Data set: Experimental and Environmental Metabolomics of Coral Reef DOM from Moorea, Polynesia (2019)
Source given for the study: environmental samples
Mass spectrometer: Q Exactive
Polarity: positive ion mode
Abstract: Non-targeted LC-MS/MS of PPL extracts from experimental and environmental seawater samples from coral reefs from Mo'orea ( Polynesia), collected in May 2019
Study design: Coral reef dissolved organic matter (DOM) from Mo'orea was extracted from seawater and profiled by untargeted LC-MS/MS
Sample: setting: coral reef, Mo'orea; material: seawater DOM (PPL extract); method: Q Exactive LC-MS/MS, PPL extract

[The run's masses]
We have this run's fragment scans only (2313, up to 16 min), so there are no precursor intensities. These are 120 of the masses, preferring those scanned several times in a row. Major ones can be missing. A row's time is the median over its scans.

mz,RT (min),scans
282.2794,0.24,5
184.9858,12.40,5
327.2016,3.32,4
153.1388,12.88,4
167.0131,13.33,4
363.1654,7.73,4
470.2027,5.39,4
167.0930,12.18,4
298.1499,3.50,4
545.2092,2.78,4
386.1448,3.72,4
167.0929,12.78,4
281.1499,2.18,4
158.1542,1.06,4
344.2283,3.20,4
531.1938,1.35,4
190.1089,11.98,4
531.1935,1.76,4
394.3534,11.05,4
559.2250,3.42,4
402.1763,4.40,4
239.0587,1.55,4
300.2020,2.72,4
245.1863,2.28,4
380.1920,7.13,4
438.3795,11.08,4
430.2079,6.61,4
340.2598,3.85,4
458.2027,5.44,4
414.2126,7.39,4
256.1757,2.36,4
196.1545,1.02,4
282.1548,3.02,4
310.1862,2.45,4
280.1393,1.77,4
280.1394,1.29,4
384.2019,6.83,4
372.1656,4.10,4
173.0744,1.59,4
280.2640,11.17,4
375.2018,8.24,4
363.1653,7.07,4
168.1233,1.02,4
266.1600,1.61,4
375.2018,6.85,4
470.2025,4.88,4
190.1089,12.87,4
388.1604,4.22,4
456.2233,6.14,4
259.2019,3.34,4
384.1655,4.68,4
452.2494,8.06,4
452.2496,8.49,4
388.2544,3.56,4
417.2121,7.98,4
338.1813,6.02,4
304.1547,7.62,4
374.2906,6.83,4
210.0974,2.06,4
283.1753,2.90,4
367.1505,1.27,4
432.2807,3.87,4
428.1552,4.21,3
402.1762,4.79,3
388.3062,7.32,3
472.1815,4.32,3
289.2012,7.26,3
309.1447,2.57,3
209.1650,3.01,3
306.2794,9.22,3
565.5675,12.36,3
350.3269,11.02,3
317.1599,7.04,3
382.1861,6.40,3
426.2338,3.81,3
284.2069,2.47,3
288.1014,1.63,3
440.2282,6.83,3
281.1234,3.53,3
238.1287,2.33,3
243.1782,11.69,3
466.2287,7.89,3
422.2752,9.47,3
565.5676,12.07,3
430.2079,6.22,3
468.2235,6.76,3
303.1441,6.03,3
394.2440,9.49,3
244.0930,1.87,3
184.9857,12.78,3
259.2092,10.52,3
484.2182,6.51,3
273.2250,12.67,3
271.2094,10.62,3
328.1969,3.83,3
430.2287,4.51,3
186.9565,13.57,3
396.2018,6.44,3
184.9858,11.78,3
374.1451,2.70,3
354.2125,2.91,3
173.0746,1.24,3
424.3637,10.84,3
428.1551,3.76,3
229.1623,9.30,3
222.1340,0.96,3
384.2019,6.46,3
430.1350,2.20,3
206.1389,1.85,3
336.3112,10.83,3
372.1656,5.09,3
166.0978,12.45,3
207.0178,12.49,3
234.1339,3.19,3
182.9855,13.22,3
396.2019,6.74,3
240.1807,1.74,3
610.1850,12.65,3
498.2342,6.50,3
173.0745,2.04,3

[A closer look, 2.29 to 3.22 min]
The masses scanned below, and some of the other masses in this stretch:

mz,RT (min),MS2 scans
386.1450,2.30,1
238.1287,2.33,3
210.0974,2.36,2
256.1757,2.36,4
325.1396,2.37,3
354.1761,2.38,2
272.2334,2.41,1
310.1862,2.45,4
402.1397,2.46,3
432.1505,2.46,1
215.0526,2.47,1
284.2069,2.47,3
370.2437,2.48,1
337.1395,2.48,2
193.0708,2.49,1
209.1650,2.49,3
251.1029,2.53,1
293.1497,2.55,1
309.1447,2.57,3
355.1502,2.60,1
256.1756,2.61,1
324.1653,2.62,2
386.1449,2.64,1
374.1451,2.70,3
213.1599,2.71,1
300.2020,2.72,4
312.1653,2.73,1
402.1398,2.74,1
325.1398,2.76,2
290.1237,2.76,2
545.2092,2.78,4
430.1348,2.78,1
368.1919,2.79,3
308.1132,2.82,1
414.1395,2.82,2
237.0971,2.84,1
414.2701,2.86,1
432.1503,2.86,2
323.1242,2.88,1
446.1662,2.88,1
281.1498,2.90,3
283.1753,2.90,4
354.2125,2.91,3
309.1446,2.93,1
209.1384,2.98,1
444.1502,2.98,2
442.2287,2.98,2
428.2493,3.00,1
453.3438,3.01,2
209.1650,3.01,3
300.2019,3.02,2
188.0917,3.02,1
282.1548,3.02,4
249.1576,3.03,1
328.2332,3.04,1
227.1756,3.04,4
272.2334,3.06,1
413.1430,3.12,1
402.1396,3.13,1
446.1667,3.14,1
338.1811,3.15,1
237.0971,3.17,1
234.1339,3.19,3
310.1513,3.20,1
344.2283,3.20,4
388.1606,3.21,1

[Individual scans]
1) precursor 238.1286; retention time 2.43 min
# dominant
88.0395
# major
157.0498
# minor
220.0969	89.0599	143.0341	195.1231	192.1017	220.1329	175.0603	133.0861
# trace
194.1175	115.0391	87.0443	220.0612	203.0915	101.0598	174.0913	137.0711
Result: [M+H]+ of C9H19NO6; best candidate, uncertain: 2-[2-[2-(2-hydroxyethoxy)ethoxy]ethoxy]ethyl carbamate, NC(=O)OCCOCCOCCOCCO. Confidence 0.69. Likely class: Carboxylic acids and derivatives. This scan alone may not settle the call.
Peak assignments: 87.0443 = C4H7O2+; 88.0395 = C3H6NO2+; 89.0599 = C4H9O2+; 101.0598 = C5H9O2+; 115.0391 = C5H7O3+; 133.0861 = C6H13O3+; 143.0341 = C6H7O4+; 157.0498 = C7H9O4+; 175.0603 = C7H11O5+; 195.1231 = C8H19O5+ (HNCO lost); 203.0915 = C9H15O5+ (H2O + NH3 lost)
Candidates for C9H19NO6 [M+H]+, with the chance of each: 69% 2-[2-[2-(2-hydroxyethoxy)ethoxy]ethoxy]ethyl carbamate, NC(=O)OCCOCCOCCOCCO; 31% something else

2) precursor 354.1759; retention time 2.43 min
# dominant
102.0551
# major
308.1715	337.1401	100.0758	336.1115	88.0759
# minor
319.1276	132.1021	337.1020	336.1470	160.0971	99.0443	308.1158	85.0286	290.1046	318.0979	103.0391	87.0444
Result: Tentative composition C14H28NO9+. Confidence 0.52.
Peak assignments: 85.0286 = C4H5O2+; 87.0444 = C4H7O2+; 88.0759 = C4H10NO+; 99.0443 = C5H7O2+; 100.0758 = C5H10NO+; 102.0551 = C4H8NO2+; 103.0391 = C4H7O3+; 132.1021 = C6H14NO2+; 160.0971 = C7H14NO3+; 308.1715 = C13H26NO7+ (CH2O2 lost)

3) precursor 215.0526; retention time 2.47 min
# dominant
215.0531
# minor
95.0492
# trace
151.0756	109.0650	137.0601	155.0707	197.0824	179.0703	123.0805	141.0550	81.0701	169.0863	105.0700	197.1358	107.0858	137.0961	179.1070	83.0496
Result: Composition C7H12NaO6+; not identified further. Another ion of the same compound would help confirm this.

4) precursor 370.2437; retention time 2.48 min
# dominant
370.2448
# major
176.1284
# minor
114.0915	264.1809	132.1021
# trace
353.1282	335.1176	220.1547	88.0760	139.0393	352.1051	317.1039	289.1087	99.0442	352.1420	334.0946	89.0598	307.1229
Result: Likely formula C16H35NO8 ([M+H]+, ion C16H36NO8+). Confidence 0.85.
Peak assignments: 88.0760 = C4H10NO+; 89.0598 = C4H9O2+; 99.0442 = C5H7O2+; 114.0915 = C6H12NO+; 132.1021 = C6H14NO2+; 139.0393 = C7H7O3+; 176.1284 = C8H18NO3+; 220.1547 = C10H22NO4+; 264.1809 = C12H26NO5+; 370.2448 = C16H36NO8+ precursor

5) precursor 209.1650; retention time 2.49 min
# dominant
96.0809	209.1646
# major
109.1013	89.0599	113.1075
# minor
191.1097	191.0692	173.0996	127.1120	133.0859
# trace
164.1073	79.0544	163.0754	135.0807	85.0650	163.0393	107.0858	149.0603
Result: Tentative composition C12H21N2O+. This scan alone may not settle the call. Confidence 0.87.
Peak assignments: 79.0544 = C6H7+; 85.0650 = C5H9O+; 96.0809 = C6H10N+; 107.0858 = C8H11+; 109.1013 = C8H13+; 113.1075 = C6H13N2+ (C6H8O lost); 127.1120 = C8H15O+ (C4H6N2 lost); 135.0807 = C9H11O+ (C3H10N2 lost); 164.1073 = C10H14NO+ (C2H7N lost); 209.1646 = C12H21N2O+ precursor

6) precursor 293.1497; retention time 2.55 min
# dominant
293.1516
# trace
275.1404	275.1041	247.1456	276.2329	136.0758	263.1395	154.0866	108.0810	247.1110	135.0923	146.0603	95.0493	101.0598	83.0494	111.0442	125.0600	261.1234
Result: Tentative composition C15H21N2O4+. Confidence 0.77.
Peak assignments: 83.0494 = C5H7O+; 95.0493 = C6H7O+; 101.0598 = C5H9O2+; 108.0810 = C7H10N+; 111.0442 = C6H7O2+; 125.0600 = C7H9O2+; 135.0923 = C8H11N2+; 136.0758 = C8H10NO+; 146.0603 = C9H8NO+; 154.0866 = C8H12NO2+; 261.1234 = C14H17N2O3+ (CH4O lost); 263.1395 = C14H19N2O3+ (CH2O lost); 275.1404 = C15H19N2O3+ (H2O lost); 293.1516 = C15H21N2O4+ precursor

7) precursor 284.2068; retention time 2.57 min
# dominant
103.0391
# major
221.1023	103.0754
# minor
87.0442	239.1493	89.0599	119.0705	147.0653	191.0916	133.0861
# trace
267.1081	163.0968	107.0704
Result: Tentative composition C12H30NO6+. Confidence 0.59.
Peak assignments: 87.0442 = C4H7O2+; 89.0599 = C4H9O2+; 103.0391 = C4H7O3+; 103.0754 = C5H11O2+; 107.0704 = C4H11O3+; 119.0705 = C5H11O3+; 133.0861 = C6H13O3+; 147.0653 = C6H11O4+; 239.1493 = C10H23O6+ (C2H7N lost)

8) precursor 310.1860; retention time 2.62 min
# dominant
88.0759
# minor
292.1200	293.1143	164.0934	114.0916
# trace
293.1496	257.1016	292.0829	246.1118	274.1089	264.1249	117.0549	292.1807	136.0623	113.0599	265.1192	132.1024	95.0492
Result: Tentative composition C13H28NO7+. Confidence 0.56.
Peak assignments: 88.0759 = C4H10NO+; 95.0492 = C6H7O+; 113.0599 = C6H9O2+; 114.0916 = C6H12NO+; 117.0549 = C5H9O3+; 132.1024 = C6H14NO2+

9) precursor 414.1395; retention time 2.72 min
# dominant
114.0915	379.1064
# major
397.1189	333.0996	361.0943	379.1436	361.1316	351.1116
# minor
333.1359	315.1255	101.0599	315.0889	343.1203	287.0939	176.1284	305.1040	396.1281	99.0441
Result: Composition C18H24NO10+; not identified further. This scan alone may not settle the call.

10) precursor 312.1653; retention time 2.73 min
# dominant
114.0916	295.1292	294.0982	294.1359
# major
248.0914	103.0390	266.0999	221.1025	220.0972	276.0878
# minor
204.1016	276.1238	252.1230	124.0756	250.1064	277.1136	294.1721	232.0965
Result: Tentative composition C12H26NO8+. This scan alone may not settle the call.

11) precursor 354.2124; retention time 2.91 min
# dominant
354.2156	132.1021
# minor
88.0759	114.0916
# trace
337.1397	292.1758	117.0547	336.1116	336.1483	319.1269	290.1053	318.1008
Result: Ranked ion formulas (unconfirmed): C15H32NO8+ 0.51. Under C15H32NO8+: assigned product ions: 292.1758 C13H26NO6+, 117.0547 C5H9O3+. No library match.

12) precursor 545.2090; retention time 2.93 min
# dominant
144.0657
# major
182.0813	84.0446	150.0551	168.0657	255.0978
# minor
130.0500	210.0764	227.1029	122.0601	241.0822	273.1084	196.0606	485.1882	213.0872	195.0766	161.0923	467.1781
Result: Tentative composition C22H33N4O12+. Confidence 0.89.
Peak assignments: 84.0446 = C4H6NO+; 122.0601 = C7H8NO+; 130.0500 = C5H8NO3+; 144.0657 = C6H10NO3+; 150.0551 = C8H8NO2+; 161.0923 = C6H13N2O3+; 168.0657 = C8H10NO3+; 182.0813 = C9H12NO3+; 195.0766 = C9H11N2O3+; 196.0606 = C9H10NO4+; 210.0764 = C10H12NO4+; 213.0872 = C9H13N2O4+; 227.1029 = C10H15N2O4+; 241.0822 = C10H13N2O5+; 255.0978 = C11H15N2O5+; 273.1084 = C11H17N2O6+; 467.1781 = C20H27N4O9+ (C2H6O3 lost); 485.1882 = C20H29N4O10+ (C2H4O2 lost)

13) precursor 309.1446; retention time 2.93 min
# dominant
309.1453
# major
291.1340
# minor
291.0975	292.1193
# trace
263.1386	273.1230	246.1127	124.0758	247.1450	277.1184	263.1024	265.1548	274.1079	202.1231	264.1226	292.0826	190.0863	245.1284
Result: Composition C15H21N2O5+; not identified further. Confidence 0.99.
Peak assignments: 124.0758 = C7H10NO+; 190.0863 = C11H12NO2+; 202.1231 = C13H16NO+; 245.1284 = C14H17N2O2+ (CH2O2 + H2O lost); 246.1127 = C14H16NO3+ (CH5NO2 lost); 247.1450 = C14H19N2O2+ (CH2O3 lost); 263.1024 = C13H15N2O4+ (C2H6O lost); 263.1386 = C14H19N2O3+ (CH2O2 lost); 264.1226 = C14H18NO4+ (CH3NO lost); 265.1548 = C14H21N2O3+ (CO2 lost); 273.1230 = C15H17N2O3+ (2 H2O lost); 274.1079 = C15H16NO4+ (H2O + NH3 lost); 277.1184 = C14H17N2O4+ (CH4O lost); 291.1340 = C15H19N2O4+ (H2O lost); 292.1193 = C15H18NO5+ (NH3 lost); 309.1453 = C15H21N2O5+ precursor

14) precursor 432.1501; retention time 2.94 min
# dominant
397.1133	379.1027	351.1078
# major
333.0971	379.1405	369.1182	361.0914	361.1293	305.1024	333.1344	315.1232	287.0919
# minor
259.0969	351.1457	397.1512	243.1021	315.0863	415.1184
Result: Likely formula C18H22O11 ([M+NH4]+, ion C18H26NO11+). Confidence 0.92.
Peak assignments: 243.1021 = C15H15O3+; 259.0969 = C15H15O4+; 287.0919 = C16H15O5+; 305.1024 = C16H17O6+; 315.0863 = C17H15O6+; 333.0971 = C17H17O7+; 351.1078 = C17H19O8+; 361.0914 = C18H17O8+; 369.1182 = C17H21O9+ (CH5NO2 lost); 379.1027 = C18H19O9+ (2 H2O + NH3 lost); 397.1133 = C18H21O10+ (H2O + NH3 lost)

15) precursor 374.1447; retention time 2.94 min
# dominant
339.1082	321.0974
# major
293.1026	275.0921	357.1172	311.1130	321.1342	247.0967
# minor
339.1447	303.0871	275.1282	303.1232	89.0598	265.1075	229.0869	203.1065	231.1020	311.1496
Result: Likely formula C16H20O9 ([M+NH4]+, ion C16H24NO9+). Confidence 0.97.
Peak assignments: 89.0598 = C4H9O2+; 203.1065 = C13H15O2+; 229.0869 = C14H13O3+; 231.1020 = C14H15O3+; 247.0967 = C14H15O4+; 265.1075 = C14H17O5+; 275.0921 = C15H15O5+; 293.1026 = C15H17O6+; 303.0871 = C16H15O6+; 311.1130 = C15H19O7+ (CH5NO2 lost); 321.0974 = C16H17O7+ (2 H2O + NH3 lost); 339.1082 = C16H19O8+ (H2O + NH3 lost)

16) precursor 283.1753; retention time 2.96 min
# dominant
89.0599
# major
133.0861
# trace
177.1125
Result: Level 2: Hexaethylene glycol | C12H26O7 | [M+H]+ | O(CCOCCO)CCOCCOCCOCCO. (Organooxygen compounds).
Peak assignments: 89.0599 = C4H9O2+ (*CCOCCO); 133.0861 = C6H13O3+ (*CCOCCOCCO); 177.1125 = C8H17O4+ (*CCOCCOCCOCCO)

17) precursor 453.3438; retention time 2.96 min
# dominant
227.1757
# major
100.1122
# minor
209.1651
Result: Composition C24H45N4O4+; not identified further. Confidence 0.91.
Peak assignments: 100.1122 = C6H14N+; 209.1651 = C12H21N2O+; 227.1757 = C12H23N2O2+

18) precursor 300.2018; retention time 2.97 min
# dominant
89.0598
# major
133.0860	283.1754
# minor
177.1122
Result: [M+NH4]+ of C12H26O7: Hexaethylene glycol, OCCOCCOCCOCCOCCOCCO. Confidence 0.95. Likely class: Organooxygen compounds.
Peak assignments: 89.0598 = C4H9O2+ (*CCOCCO); 133.0860 = C6H13O3+ (*CCOCCOCCO); 283.1754 = C12H27O7+ (NH3 lost)
Candidates for C12H26O7 [M+NH4]+, with the chance of each: 95% Hexaethylene glycol, OCCOCCOCCOCCOCCOCCO; 5% something else

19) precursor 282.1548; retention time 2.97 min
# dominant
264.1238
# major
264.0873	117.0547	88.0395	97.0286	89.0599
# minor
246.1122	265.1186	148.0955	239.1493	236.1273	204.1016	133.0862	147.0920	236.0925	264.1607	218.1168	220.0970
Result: Composition C11H24NO7+; not identified further. This scan alone may not settle the call.

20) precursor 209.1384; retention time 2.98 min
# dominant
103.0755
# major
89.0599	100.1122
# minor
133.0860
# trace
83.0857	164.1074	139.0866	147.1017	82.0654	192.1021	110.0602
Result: [M+H]+ of C9H20O5; best candidate, uncertain: COCCOCCOCCOCCO. Confidence 0.57.
Peak assignments: 83.0857 = C6H11+; 89.0599 = C4H9O2+; 103.0755 = C5H11O2+; 133.0860 = C6H13O3+ (C3H8O2 lost); 147.1017 = C7H15O3+ (C2H6O2 lost)
Candidates for C9H20O5 [M+H]+, with the chance of each: 57% COCCOCCOCCOCCO; 43% something else

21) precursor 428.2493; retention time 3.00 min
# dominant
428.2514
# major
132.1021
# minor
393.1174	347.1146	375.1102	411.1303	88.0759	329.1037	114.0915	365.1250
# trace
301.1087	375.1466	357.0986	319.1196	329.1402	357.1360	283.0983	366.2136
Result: Tentative composition C18H38NO10+. Another ion of the same compound would help confirm this.

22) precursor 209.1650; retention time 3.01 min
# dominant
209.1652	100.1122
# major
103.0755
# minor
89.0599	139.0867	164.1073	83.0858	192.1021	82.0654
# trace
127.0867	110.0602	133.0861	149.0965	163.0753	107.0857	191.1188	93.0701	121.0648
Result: Tentative composition C12H21N2O+. Confidence 0.52.
Peak assignments: 82.0654 = C5H8N+; 83.0858 = C6H11+; 93.0701 = C7H9+; 100.1122 = C6H14N+; 107.0857 = C8H11+; 110.0602 = C6H8NO+ (C6H13N lost); 121.0648 = C8H9O+ (C4H12N2 lost); 127.0867 = C6H11N2O+ (C6H10 lost); 139.0867 = C7H11N2O+ (C5H10 lost); 149.0965 = C10H13O+ (C2H8N2 lost); 164.1073 = C10H14NO+ (C2H7N lost); 209.1652 = C12H21N2O+ precursor

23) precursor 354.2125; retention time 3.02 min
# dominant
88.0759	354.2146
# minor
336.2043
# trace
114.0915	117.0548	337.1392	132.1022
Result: [M+H]+ of C15H31NO8, probably NCCOCCOCCOCCOCCOCCOCCC(=O)O. Confidence 0.72.
Peak assignments: 88.0759 = C4H10NO+ (*CCOCCN); 114.0915 = C6H12NO+; 117.0548 = C5H9O3+ (*CCOCCC(=O)O); 132.1022 = C6H14NO2+ (*CCOCCOCCN); 354.2146 = C15H32NO8+ precursor
Candidates for C15H31NO8 [M+H]+, with the chance of each: 72% NCCOCCOCCOCCOCCOCCOCCC(=O)O; 28% something else

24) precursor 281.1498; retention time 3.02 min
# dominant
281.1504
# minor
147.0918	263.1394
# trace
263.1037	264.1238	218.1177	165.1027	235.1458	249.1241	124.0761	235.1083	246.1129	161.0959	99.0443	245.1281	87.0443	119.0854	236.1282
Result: Composition C14H21N2O4+; not identified further. Confidence 0.94.
Peak assignments: 87.0443 = C4H7O2+; 99.0443 = C5H7O2+; 119.0854 = C9H11+; 124.0761 = C7H10NO+; 147.0918 = C9H11N2+; 161.0959 = C11H13O+; 165.1027 = C9H13N2O+; 218.1177 = C13H16NO2+ (CH5NO2 lost); 235.1083 = C12H15N2O3+ (C2H6O lost); 236.1282 = C13H18NO3+ (CH3NO lost); 245.1281 = C14H17N2O2+ (2 H2O lost); 246.1129 = C14H16NO3+ (H2O + NH3 lost); 249.1241 = C13H17N2O3+ (CH4O lost); 263.1394 = C14H19N2O3+ (H2O lost); 264.1238 = C14H18NO4+ (NH3 lost); 281.1504 = C14H21N2O4+ precursor

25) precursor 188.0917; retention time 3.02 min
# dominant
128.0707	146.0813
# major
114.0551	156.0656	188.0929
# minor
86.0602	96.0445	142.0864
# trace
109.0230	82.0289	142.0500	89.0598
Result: Likely formula C8H13NO4 ([M+H]+, ion C8H14NO4+). Confidence 0.89.
Peak assignments: 82.0289 = C4H4NO+; 86.0602 = C4H8NO+; 89.0598 = C4H9O2+ (C4H5NO2 lost); 96.0445 = C5H6NO+ (C3H8O3 lost); 114.0551 = C5H8NO2+ (C3H6O2 lost); 128.0707 = C6H10NO2+ (C2H4O2 lost); 142.0500 = C6H8NO3+ (C2H6O lost); 142.0864 = C7H12NO2+ (CH2O2 lost); 146.0813 = C6H12NO3+ (C2H2O lost); 156.0656 = C7H10NO3+ (CH4O lost); 188.0929 = C8H14NO4+ precursor
Candidates for C8H13NO4 [M+H]+, with the chance of each: 9% methyl (2S,4R)-1-acetyl-4-hydroxypyrrolidine-2-carboxylate, COC(=O)C1CC(O)CN1C(C)=O; 6% methyl (Z)-2-acetamido-4-methoxybut-2-enoate, COCC=C(NC(C)=O)C(=O)OC; 85% something else

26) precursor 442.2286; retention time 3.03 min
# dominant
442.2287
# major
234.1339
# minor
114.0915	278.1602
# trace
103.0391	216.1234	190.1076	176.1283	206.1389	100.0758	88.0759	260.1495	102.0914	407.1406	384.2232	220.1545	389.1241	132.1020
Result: Tentative composition C18H36NO11+. Another ion of the same compound would help confirm this. Confidence 0.55.
Peak assignments: 88.0759 = C4H10NO+; 100.0758 = C5H10NO+; 102.0914 = C5H12NO+; 103.0391 = C4H7O3+; 114.0915 = C6H12NO+; 132.1020 = C6H14NO2+; 176.1283 = C8H18NO3+; 190.1076 = C8H16NO4+; 206.1389 = C9H20NO4+; 216.1234 = C10H18NO4+; 220.1545 = C10H22NO4+; 234.1339 = C10H20NO5+; 260.1495 = C12H22NO5+; 278.1602 = C12H24NO6+; 384.2232 = C16H34NO9+ (C2H2O2 lost); 442.2287 = C18H36NO11+ precursor

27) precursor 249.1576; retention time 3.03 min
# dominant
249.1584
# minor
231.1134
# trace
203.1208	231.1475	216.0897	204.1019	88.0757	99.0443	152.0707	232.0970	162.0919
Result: Composition C12H22N2NaO2+; not identified further. Another ion of the same compound would help confirm this.

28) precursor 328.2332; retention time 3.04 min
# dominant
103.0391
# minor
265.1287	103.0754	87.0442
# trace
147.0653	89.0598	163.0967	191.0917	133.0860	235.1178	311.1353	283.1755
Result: Likely formula C14H30O7 ([M+NH4]+, ion C14H34NO7+). Confidence 0.84.
Peak assignments: 87.0442 = C4H7O2+; 89.0598 = C4H9O2+; 103.0391 = C4H7O3+; 103.0754 = C5H11O2+; 133.0860 = C6H13O3+; 147.0653 = C6H11O4+; 163.0967 = C7H15O4+; 283.1755 = C12H27O7+ (C2H7N lost)

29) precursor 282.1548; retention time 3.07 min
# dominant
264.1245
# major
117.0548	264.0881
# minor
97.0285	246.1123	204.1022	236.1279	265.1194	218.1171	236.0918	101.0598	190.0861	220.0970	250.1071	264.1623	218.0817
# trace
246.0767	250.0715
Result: Tentative composition C11H24NO7+. The call may need more than this one scan.

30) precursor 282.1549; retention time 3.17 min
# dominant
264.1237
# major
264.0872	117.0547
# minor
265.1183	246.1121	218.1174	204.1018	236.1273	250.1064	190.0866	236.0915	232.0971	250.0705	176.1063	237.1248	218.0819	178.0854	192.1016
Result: Tentative composition C11H24NO7+. The call may need more than this one scan.

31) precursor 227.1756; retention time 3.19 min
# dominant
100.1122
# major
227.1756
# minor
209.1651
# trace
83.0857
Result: Composition C12H23N2O2+; not identified further. Confidence 1.00.
Peak assignments: 83.0857 = C6H11+; 100.1122 = C6H14N+; 209.1651 = C12H21N2O+ (H2O lost); 227.1756 = C12H23N2O2+ precursor

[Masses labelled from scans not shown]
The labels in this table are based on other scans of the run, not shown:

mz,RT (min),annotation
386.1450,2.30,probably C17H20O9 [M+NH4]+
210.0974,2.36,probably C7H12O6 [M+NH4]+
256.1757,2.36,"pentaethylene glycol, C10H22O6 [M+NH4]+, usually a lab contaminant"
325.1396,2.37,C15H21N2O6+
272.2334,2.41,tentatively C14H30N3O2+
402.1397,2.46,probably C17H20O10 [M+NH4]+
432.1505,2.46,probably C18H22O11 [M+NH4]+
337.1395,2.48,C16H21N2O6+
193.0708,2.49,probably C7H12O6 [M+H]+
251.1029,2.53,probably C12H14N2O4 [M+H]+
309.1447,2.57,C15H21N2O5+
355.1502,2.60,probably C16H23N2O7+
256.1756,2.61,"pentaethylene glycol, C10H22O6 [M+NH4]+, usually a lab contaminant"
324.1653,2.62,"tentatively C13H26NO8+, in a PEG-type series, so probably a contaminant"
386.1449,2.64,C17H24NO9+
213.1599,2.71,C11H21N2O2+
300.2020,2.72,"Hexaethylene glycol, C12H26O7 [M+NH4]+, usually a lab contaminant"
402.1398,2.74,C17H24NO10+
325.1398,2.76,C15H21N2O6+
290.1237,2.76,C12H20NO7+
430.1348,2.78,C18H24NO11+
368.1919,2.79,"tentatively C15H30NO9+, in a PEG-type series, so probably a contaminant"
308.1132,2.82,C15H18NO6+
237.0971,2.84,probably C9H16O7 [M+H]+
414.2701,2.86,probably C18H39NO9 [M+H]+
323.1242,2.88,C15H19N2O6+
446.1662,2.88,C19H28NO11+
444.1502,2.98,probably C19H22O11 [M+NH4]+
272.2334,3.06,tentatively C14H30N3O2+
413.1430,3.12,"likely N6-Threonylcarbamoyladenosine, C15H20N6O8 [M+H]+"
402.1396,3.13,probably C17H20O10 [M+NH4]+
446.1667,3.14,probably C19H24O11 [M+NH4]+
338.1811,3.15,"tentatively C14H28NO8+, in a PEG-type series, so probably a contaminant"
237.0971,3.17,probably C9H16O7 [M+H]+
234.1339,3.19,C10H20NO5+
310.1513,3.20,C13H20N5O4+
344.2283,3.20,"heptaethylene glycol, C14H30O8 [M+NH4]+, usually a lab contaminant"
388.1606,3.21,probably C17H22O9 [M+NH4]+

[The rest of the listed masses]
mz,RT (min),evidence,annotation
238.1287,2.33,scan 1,"tentatively 2-[2-[2-(2-hydroxyethoxy)ethoxy]ethoxy]ethyl carbamate, C9H19NO6 [M+H]+, usually a lab contaminant"
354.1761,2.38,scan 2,tentatively C14H28NO9+
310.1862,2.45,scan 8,tentatively C13H28NO7+
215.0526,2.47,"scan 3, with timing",probably [M+Na]+ of the molecule that gives 193.0708 (C7H12O6)
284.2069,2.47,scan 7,tentatively C12H30NO6+
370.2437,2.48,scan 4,probably C16H35NO8 [M+H]+
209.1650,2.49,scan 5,tentatively C12H21N2O+
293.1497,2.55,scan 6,tentatively C15H21N2O4+
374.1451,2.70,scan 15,probably C16H20O9 [M+NH4]+
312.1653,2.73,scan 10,tentatively C12H26NO8+
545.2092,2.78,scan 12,tentatively C22H33N4O12+
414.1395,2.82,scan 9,probably C18H24NO10+
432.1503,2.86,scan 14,probably C18H22O11 [M+NH4]+
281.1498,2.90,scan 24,C14H21N2O4+
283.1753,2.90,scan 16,"putatively Hexaethylene glycol, C12H26O7 [M+H]+, usually a lab contaminant"
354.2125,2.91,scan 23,"likely NCCOCCOCCOCCOCCOCCOCCC(=O)O, C15H31NO8 [M+H]+, usually a lab contaminant"
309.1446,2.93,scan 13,C15H21N2O5+
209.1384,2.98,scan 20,"tentatively COCCOCCOCCOCCO, C9H20O5 [M+H]+, usually a lab contaminant"
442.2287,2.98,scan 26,tentatively C18H36NO11+
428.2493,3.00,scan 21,tentatively C18H38NO10+
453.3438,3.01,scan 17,C24H45N4O4+
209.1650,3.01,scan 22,tentatively C12H21N2O+
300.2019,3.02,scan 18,"Hexaethylene glycol, C12H26O7 [M+NH4]+, usually a lab contaminant"
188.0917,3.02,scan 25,probably C8H13NO4 [M+H]+
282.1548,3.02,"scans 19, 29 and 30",probably C11H24NO7+
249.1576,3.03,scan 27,probably C12H22N2NaO2+
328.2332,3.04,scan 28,probably C14H30O7 [M+NH4]+
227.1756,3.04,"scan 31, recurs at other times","C12H23N2O2+ (perhaps background, or a peak's tail)"

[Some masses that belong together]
- At 2.49 min, 2 masses probably come from one molecule, C7H12O6: 193.0708 [M+H]+ and 215.0526 [M+Na]+.